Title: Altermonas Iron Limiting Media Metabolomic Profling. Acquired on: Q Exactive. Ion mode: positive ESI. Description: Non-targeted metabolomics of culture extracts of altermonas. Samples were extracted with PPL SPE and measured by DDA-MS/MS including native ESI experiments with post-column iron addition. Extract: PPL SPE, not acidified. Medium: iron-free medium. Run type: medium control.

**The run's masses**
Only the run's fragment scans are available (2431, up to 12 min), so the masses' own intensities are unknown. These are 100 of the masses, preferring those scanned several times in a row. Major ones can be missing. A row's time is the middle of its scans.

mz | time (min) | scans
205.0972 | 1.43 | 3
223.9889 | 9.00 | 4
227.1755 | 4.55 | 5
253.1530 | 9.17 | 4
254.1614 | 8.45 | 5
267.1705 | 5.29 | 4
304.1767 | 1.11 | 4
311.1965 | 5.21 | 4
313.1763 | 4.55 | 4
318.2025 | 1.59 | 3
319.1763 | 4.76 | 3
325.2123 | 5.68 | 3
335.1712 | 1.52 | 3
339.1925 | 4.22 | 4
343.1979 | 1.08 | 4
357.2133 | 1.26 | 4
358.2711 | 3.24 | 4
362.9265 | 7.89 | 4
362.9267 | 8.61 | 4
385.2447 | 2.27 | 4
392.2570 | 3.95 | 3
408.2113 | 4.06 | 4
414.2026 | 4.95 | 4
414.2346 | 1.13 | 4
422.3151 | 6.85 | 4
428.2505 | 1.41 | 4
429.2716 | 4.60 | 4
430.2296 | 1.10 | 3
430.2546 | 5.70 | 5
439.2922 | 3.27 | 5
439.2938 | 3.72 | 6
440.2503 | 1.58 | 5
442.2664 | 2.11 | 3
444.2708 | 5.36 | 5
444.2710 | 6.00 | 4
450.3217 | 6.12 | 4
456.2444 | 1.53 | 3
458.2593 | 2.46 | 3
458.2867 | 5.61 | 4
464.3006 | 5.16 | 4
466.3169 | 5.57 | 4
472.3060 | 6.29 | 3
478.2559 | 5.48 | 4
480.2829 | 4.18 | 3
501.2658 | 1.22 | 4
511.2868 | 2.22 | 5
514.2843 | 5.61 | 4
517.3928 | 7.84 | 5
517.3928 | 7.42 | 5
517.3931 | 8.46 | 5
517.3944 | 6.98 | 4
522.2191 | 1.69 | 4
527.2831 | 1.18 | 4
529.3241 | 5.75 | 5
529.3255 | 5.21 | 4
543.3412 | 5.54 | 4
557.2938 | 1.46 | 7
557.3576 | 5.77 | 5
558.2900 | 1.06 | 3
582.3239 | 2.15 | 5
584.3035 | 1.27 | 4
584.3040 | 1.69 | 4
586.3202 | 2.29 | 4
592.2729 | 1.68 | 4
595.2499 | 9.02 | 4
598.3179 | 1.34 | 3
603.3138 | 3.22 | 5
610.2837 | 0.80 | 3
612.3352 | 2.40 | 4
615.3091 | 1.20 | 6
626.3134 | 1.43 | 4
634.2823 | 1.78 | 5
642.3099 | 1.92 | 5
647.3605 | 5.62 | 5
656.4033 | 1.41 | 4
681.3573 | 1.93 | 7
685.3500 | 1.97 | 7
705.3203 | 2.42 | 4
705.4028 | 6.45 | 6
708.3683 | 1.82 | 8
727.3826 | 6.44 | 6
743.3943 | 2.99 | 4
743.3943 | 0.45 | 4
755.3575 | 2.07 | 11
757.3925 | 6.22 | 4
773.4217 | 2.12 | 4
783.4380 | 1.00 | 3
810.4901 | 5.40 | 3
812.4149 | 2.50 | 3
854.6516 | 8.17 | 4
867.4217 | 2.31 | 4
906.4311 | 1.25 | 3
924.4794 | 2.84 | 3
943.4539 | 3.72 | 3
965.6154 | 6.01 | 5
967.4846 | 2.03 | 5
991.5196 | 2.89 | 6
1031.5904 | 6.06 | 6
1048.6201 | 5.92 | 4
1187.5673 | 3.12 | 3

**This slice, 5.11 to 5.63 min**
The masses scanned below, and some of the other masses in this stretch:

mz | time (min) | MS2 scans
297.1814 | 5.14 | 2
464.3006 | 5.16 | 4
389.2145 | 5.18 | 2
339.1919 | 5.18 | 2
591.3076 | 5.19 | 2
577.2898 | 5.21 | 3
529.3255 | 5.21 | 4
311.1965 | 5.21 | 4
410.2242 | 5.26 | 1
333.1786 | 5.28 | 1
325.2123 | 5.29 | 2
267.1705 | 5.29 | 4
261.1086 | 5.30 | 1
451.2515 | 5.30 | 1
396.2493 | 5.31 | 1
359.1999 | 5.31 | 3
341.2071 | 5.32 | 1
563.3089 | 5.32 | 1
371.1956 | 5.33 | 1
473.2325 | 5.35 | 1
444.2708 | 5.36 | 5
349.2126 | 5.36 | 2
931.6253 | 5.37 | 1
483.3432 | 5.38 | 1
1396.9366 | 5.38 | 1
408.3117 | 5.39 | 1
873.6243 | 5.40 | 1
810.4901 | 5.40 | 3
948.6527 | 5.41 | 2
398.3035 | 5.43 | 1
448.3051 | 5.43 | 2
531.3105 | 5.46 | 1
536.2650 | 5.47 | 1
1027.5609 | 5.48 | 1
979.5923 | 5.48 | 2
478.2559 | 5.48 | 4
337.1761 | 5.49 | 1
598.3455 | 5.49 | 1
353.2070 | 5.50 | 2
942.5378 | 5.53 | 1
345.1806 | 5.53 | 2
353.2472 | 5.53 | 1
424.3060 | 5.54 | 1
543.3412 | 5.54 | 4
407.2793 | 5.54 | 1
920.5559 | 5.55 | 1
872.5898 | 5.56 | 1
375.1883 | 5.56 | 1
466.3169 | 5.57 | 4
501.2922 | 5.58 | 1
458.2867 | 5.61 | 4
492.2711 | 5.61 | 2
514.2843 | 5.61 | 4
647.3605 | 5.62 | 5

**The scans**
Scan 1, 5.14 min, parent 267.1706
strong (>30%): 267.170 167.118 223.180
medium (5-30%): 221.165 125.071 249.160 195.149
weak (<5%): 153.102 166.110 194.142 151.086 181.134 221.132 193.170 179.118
Composition C14H23N2O3+; not identified further. Estimated probability 0.99.
Peak assignments:
267.170 C14H23N2O3+ precursor
249.160 C14H21N2O2+ (H2O lost)
223.180 C13H23N2O+ (CO2 lost)
221.165 C13H21N2O+ (CH2O2 lost)
195.149 C11H19N2O+ (C3H4O2 lost)
167.118 C9H15N2O+
153.102 C8H13N2O+
125.071 C6H9N2O+

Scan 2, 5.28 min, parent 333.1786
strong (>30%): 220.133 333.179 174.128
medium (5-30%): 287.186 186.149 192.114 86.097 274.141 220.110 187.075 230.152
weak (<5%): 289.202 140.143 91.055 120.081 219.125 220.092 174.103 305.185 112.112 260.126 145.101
Composition C16H26N2NaO4+; not identified further. This ion alone may not settle the call. Estimated probability 0.96.
Peak assignments:
333.179 C16H26N2NaO4+ precursor
274.141 C14H21NNaO3+ (C2H5NO lost)
230.152 C13H21NNaO+
220.133 C13H18NO2+
192.114 C12H16O2+•
186.149 C10H20NO2+
174.128 C12H16N+
86.097 C5H12N+

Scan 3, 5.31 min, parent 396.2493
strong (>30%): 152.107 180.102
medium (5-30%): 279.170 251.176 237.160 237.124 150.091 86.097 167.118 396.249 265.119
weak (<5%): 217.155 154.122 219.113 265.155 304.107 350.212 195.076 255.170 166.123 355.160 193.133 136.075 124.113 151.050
C20H34N3O5+ fits the precursor's mass; [M+H]+ of C20H33N3O5. Structure not assigned.
Peak assignments:
396.249 C20H34N3O5+ precursor
279.170 C15H23N2O3+
265.119 C13H17N2O4+
251.176 C14H23N2O2+
237.160 C13H21N2O2+
237.124 C12H17N2O3+
217.155 C10H21N2O3+
180.102 C10H14NO2+
167.118 C9H15N2O+
152.107 C9H14NO+
150.091 C9H12NO+
86.097 C5H12N+

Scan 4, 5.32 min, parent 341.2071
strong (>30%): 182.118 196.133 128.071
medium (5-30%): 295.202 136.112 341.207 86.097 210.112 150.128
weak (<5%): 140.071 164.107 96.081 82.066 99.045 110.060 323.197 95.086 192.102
C17H29N2O5+; most likely C17H28N2O5 as [M+H]+. No structure assigned. Estimated probability 0.85. Likely class: Carboxylic acids and derivatives.
Peak assignments:
341.207 C17H29N2O5+ precursor
295.202 C16H27N2O3+ (CH2O2 lost)
210.112 C11H16NO3+
196.133 C11H18NO2+
182.118 C10H16NO2+
150.128 C10H16N+
136.112 C9H14N+
128.071 C6H10NO2+
86.097 C5H12N+

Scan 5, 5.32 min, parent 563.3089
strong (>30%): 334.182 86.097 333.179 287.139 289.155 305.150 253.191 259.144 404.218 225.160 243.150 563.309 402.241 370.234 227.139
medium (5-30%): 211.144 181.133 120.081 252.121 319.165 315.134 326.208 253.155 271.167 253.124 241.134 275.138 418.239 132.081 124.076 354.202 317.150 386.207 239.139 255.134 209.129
Fragments with one fitting formula: 132.081 C9H10N+, 124.076 C7H10NO+, 120.081 C8H10N+, 86.097 C5H12N+. No formula scored well. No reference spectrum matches.

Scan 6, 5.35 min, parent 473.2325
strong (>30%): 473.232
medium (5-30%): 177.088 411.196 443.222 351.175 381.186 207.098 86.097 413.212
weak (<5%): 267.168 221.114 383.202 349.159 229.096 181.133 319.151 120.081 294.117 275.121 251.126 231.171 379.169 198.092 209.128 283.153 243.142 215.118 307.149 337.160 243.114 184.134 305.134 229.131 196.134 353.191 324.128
Losses from the precursor: CH2O to 443.222, C2H4O2 to 413.212. Fragments with one fitting formula: 120.081 C8H10N+, 86.097 C5H12N+. No formula scored well. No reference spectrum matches.

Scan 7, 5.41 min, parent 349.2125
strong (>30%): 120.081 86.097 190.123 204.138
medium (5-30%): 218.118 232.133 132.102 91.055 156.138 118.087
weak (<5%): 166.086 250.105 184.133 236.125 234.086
C19H29N2O4+; most likely C19H28N2O4 as [M+H]+. No structure assigned. Estimated probability 1.00.
Peak assignments:
232.133 C14H18NO2+
218.118 C13H16NO2+
204.138 C13H18NO+
190.123 C12H16NO+
166.086 C9H12NO2+
156.138 C9H18NO+
132.102 C6H14NO2+
120.081 C8H10N+
118.087 C5H12NO2+
91.055 C7H7+
86.097 C5H12N+

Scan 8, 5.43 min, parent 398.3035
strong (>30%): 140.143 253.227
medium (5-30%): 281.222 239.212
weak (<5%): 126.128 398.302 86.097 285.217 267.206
Tentative composition C21H40N3O4+. Estimated probability 0.68.
Peak assignments:
398.302 C21H40N3O4+ precursor
281.222 C16H29N2O2+
253.227 C15H29N2O+
239.212 C14H27N2O+
140.143 C9H18N+
126.128 C8H16N+

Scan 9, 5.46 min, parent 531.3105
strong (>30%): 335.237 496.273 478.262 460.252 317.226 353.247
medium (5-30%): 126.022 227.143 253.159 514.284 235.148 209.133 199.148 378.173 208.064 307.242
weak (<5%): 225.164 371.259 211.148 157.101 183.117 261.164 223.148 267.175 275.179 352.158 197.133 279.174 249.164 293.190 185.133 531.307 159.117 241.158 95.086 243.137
C26H47N2O7S+; most likely C26H43NO7S as [M+NH4]+. No structure assigned. Estimated probability 0.98. Likely class: Steroids and steroid derivatives.
Structure candidates for C26H43NO7S [M+NH4]+, most likely first:
7-oxo-taurodeoxycholate, CC(CCC(=O)NCCS(=O)(=O)O)C1CCC2C3C(=O)CC4CC(O)CCC4(C)C3CC(O)C12C 0.44
something else 0.56
Peak assignments:
531.307 C26H47N2O7S+ precursor
514.284 C26H44NO7S+ (NH3 lost)
496.273 C26H42NO6S+ (H2O + NH3 lost)
478.262 C26H40NO5S+ (2 H2O + NH3 lost)
460.252 C26H38NO4S+
371.259 C24H35O3+
227.143 C16H19O+
225.164 C17H21+
211.148 C16H19+
208.064 C7H14NO4S+
199.148 C15H19+
183.117 C14H15+
157.101 C12H13+
126.022 C2H8NO3S+

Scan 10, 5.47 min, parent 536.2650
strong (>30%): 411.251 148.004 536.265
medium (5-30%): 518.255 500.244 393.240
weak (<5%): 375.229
Appears at about the same time as scan 9, and together they fit one molecule, C26H43NO7S, as [M+NH4]+ there and [M+Na]+ here. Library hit: CC(CCC(=O)NCCS(=O)(=O)O)C1CCC2C3C(O)CC4CC(=O)CCC4(C)C3CC(O)C12C; C26H43NO7S; [M+Na]+.
Peak assignments:
536.265 C26H43NNaO7S+ precursor
411.251 C24H36NaO4+

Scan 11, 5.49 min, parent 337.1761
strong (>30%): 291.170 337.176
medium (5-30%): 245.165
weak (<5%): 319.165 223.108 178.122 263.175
C17H25N2O5+; most likely C17H24N2O5 as [M+H]+. No structure assigned. Estimated probability 0.91.
Peak assignments:
337.176 C17H25N2O5+ precursor
319.165 C17H23N2O4+ (H2O lost)
291.170 C16H23N2O3+ (CH2O2 lost)
245.165 C15H21N2O+ (C2H4O4 lost)

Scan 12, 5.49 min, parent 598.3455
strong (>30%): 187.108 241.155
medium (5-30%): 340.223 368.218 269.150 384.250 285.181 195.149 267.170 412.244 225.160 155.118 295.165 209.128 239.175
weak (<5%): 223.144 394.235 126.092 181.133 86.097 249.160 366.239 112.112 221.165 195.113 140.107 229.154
Fragments with one fitting formula: 155.118 C8H15N2O+. Tentative formulas, best first: C28H48N5O9+, score 0.15. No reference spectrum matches.

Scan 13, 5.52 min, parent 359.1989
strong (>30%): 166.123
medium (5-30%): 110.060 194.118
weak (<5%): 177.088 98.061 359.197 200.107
Fragments with one fitting formula: 166.123 C10H16NO+, 110.060 C6H8NO+. No formula scored well. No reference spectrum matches.

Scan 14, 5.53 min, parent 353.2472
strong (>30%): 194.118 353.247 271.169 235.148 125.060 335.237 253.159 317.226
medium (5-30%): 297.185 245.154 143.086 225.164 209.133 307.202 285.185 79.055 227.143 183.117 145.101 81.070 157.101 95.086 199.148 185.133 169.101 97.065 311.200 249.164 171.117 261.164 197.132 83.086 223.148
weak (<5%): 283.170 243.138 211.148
Composition C24H33O2+; not identified further. A better scan would help confirm this. Estimated probability 0.97.
Peak assignments:
353.247 C24H33O2+ precursor
335.237 C24H31O+ (H2O lost)
317.226 C24H29+ (2 H2O lost)
311.200 C21H27O2+ (C3H6 lost)
297.185 C20H25O2+ (C4H8 lost)
285.185 C19H25O2+ (C5H8 lost)
283.170 C19H23O2+ (C5H10 lost)
271.169 C18H23O2+ (C6H10 lost)
253.159 C18H21O+
249.164 C19H21+
245.154 C16H21O2+
243.138 C16H19O2+
235.148 C18H19+
227.143 C16H19O+
225.164 C17H21+
223.148 C17H19+
211.148 C16H19+
209.133 C16H17+
199.148 C15H19+
197.132 C15H17+
185.133 C14H17+
183.117 C14H15+
171.117 C13H15+
169.101 C13H13+
157.101 C12H13+
145.101 C11H13+
143.086 C11H11+
125.060 C7H9O2+
97.065 C6H9O+
95.086 C7H11+
83.086 C6H11+
81.070 C6H9+
79.055 C6H7+

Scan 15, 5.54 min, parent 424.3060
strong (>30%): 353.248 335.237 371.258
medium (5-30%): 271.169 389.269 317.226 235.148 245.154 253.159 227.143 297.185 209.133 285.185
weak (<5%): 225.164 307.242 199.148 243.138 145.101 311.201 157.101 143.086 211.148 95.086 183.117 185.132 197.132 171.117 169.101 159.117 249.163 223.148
Tentatively 7-Ketodeoxycholic acid, CC(CCC(=O)O)C1CCC2C3C(=O)CC4CC(O)CCC4(C)C3CC(O)C12C (C24H38O5, [M+NH4]+). Estimated probability 0.66.
Structure candidates for C24H38O5 [M+NH4]+, most likely first:
7-Ketodeoxycholic acid, CC(CCC(=O)O)C1CCC2C3C(=O)CC4CC(O)CCC4(C)C3CC(O)C12C 0.66
something else 0.34
Peak assignments:
389.269 C24H37O4+ (H2O + NH3 lost)
371.258 C24H35O3+ (2 H2O + NH3 lost)
353.248 C24H33O2+
335.237 C24H31O+
307.242 C23H31+
227.143 C16H19O+
225.164 C17H21+
209.133 C16H17+
199.148 C15H19+

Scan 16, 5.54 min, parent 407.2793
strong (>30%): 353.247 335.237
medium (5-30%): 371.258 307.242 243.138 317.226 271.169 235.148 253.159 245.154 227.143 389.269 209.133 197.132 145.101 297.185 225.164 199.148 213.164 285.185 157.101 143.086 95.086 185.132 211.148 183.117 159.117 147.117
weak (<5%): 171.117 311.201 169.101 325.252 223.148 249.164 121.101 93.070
Appears at about the same time as scan 15, and together they fit one molecule, C24H38O5, as [M+NH4]+ there and [M+H]+ here. From this scan alone: Neutral formula C24H38O5 ([M+H]+); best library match 3-alpha-7-beta-12-keto, SMILES CC(CCC(=O)O)C1CCC2C3C(O)CC4CC(O)CCC4(C)C3CC(=O)C12C.
Peak assignments:
389.269 C24H37O4+ (H2O lost)
371.258 C24H35O3+ (2 H2O lost)
353.247 C24H33O2+ (3 H2O lost)
335.237 C24H31O+
325.252 C23H33O+
317.226 C24H29+
307.242 C23H31+
245.154 C16H21O2+
213.164 C16H21+
211.148 C16H19+
209.133 C16H17+
199.148 C15H19+
197.132 C15H17+
185.132 C14H17+
183.117 C14H15+
171.117 C13H15+
169.101 C13H13+
159.117 C12H15+
157.101 C12H13+
147.117 C11H15+
145.101 C11H13+
143.086 C11H11+
121.101 C9H13+
95.086 C7H11+
93.070 C7H9+

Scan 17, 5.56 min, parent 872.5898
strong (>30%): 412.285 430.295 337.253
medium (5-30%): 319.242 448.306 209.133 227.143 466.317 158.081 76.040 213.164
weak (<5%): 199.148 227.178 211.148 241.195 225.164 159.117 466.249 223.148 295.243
Fragments with one fitting formula: 158.081 C7H12NO3+, 76.040 C2H6NO2+. No formula scored well. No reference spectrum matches.

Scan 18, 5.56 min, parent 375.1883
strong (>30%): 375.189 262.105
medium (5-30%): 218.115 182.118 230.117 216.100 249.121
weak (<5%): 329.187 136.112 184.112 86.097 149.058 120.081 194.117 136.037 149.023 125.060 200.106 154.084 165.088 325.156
C18H28N2NaO5+; most likely C18H28N2O5 as [M+Na]+. No structure assigned. This ion alone may not settle the call. Estimated probability 0.86.
Peak assignments:
375.189 C18H28N2NaO5+ precursor
262.105 C12H17NNaO4+
249.121 C11H18N2NaO3+
230.117 C14H16NO2+
218.115 C11H17NNaO2+
216.100 C11H15NNaO2+
194.117 C11H16NO2+
184.112 C13H14N+
182.118 C10H16NO2+
149.058 C7H10NaO2+
136.112 C9H14N+
136.037 C5H7NNaO2+
120.081 C8H10N+
86.097 C5H12N+

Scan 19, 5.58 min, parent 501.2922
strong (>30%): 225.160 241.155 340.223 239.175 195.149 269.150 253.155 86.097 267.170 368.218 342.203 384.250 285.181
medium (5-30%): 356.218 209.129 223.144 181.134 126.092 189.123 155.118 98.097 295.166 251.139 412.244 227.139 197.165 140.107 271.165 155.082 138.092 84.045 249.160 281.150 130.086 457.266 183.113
Fragments with one fitting formula: 155.118 C8H15N2O+, 155.082 C7H11N2O2+, 140.107 C8H14NO+, 138.092 C8H12NO+, 126.092 C7H12NO+, 98.097 C6H12N+, 86.097 C5H12N+, 84.045 C4H6NO+. Tentative formulas, best first: C23H41N4O8+, score 0.19. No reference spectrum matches.

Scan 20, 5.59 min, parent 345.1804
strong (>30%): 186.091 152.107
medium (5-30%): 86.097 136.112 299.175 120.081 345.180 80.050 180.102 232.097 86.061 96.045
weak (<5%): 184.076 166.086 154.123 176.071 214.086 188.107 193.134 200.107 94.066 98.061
C19H25N2O4+; most likely C19H24N2O4 as [M+H]+. No structure assigned. Estimated probability 0.83.
Peak assignments:
345.180 C19H25N2O4+ precursor
299.175 C18H23N2O2+ (CH2O2 lost)
232.097 C13H14NO3+
186.091 C12H12NO+
180.102 C10H14NO2+
152.107 C9H14NO+
136.112 C9H14N+
120.081 C8H10N+
96.045 C5H6NO+
86.097 C5H12N+
86.061 C4H8NO+
80.050 C5H6N+

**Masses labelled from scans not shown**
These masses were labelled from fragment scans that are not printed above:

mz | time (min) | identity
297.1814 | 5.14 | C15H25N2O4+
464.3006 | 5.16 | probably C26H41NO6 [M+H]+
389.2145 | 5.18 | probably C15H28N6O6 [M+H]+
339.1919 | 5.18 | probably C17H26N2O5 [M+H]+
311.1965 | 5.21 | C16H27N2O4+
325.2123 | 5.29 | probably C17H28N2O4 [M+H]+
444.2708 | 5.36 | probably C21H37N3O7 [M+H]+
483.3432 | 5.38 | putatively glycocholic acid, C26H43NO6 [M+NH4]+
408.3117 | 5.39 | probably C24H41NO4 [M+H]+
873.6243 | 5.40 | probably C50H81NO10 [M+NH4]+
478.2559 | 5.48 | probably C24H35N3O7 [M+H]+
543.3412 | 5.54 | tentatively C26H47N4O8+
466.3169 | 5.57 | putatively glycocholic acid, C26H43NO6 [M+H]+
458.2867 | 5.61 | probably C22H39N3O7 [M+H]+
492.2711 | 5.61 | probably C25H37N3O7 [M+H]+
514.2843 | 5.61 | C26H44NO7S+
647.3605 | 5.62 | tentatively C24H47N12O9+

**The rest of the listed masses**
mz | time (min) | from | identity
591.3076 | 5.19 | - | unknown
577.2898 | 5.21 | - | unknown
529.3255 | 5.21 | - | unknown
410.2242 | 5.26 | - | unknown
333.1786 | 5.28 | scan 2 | probably C16H26N2NaO4+
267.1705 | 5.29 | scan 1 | C14H23N2O3+
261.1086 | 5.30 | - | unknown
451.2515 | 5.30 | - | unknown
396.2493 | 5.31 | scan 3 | probably C20H33N3O5 [M+H]+
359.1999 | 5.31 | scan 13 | unknown
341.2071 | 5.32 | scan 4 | probably C17H28N2O5 [M+H]+
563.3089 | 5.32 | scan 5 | unknown
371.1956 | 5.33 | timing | probably [M+Na]+ of the molecule that gives 349.2126 (C19H28N2O4)
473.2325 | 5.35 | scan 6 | unknown
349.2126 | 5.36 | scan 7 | probably C19H28N2O4 [M+H]+
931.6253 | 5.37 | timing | probably [2M+H]+ of the molecule that gives 483.3432 (putatively glycocholic acid)
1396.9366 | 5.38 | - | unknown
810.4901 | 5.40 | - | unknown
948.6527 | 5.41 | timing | probably [2M+NH4]+ of the molecule that gives 483.3432 (putatively glycocholic acid)
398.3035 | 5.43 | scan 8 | tentatively C21H40N3O4+
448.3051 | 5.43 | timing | probably [M+H-H2O]+ of the molecule that gives 483.3432 (putatively glycocholic acid)
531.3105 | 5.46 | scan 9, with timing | probably [M+NH4]+ of the molecule that gives 536.2650 (C26H43NO7S)
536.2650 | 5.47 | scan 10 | putatively CC(CCC(=O)NCCS(=O)(=O)O)C1CCC2C3C(O)CC4CC(=O)CCC4(C)C3CC(O)C12C, C26H43NO7S [M+Na]+
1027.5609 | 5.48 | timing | probably [2M+H]+ of the molecule that gives 536.2650 (C26H43NO7S)
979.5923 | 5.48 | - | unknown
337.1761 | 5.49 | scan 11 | probably C17H24N2O5 [M+H]+
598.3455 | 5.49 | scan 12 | unknown
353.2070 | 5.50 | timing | probably [M+H]+ of the molecule that gives 375.1883 (C18H28N2O5)
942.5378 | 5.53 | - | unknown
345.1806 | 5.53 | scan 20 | probably C19H24N2O4 [M+H]+
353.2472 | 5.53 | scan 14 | probably C24H33O2+
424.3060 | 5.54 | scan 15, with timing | tentatively 7-Ketodeoxycholic acid, C24H38O5 [M+NH4]+, though it may just be [M+NH4]+ of the molecule that gives 407.2793 (putatively 3-alpha-7-beta-12-keto)
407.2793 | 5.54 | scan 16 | putatively 3-alpha-7-beta-12-keto, C24H38O5 [M+H]+
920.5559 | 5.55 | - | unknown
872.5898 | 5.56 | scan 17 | unknown
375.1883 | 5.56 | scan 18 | probably C18H28N2O5 [M+Na]+
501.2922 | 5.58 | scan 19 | unknown

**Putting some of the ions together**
- At 5.36 min, 2 masses probably come from one molecule, C19H28N2O4: 349.2126 [M+H]+ and 371.1956 [M+Na]+.
- At 5.38 min, 4 masses probably come from one molecule, putatively glycocholic acid (C26H43NO6): 483.3432 [M+NH4]+, 448.3051 [M+H-H2O]+, 931.6253 [2M+H]+ and 948.6527 [2M+NH4]+.
- At 5.47 min, 3 masses probably come from one molecule, putatively CC(CCC(=O)NCCS(=O)(=O)O)C1CCC2C3C(O)CC4CC(=O)CCC4(C)C3CC(O)C12C (C26H43NO7S): 536.2650 [M+Na]+, 531.3105 [M+NH4]+ and 1027.5609 [2M+H]+.
- At 5.56 min, 2 masses probably come from one molecule, C18H28N2O5: 375.1883 [M+Na]+ and 353.2070 [M+H]+.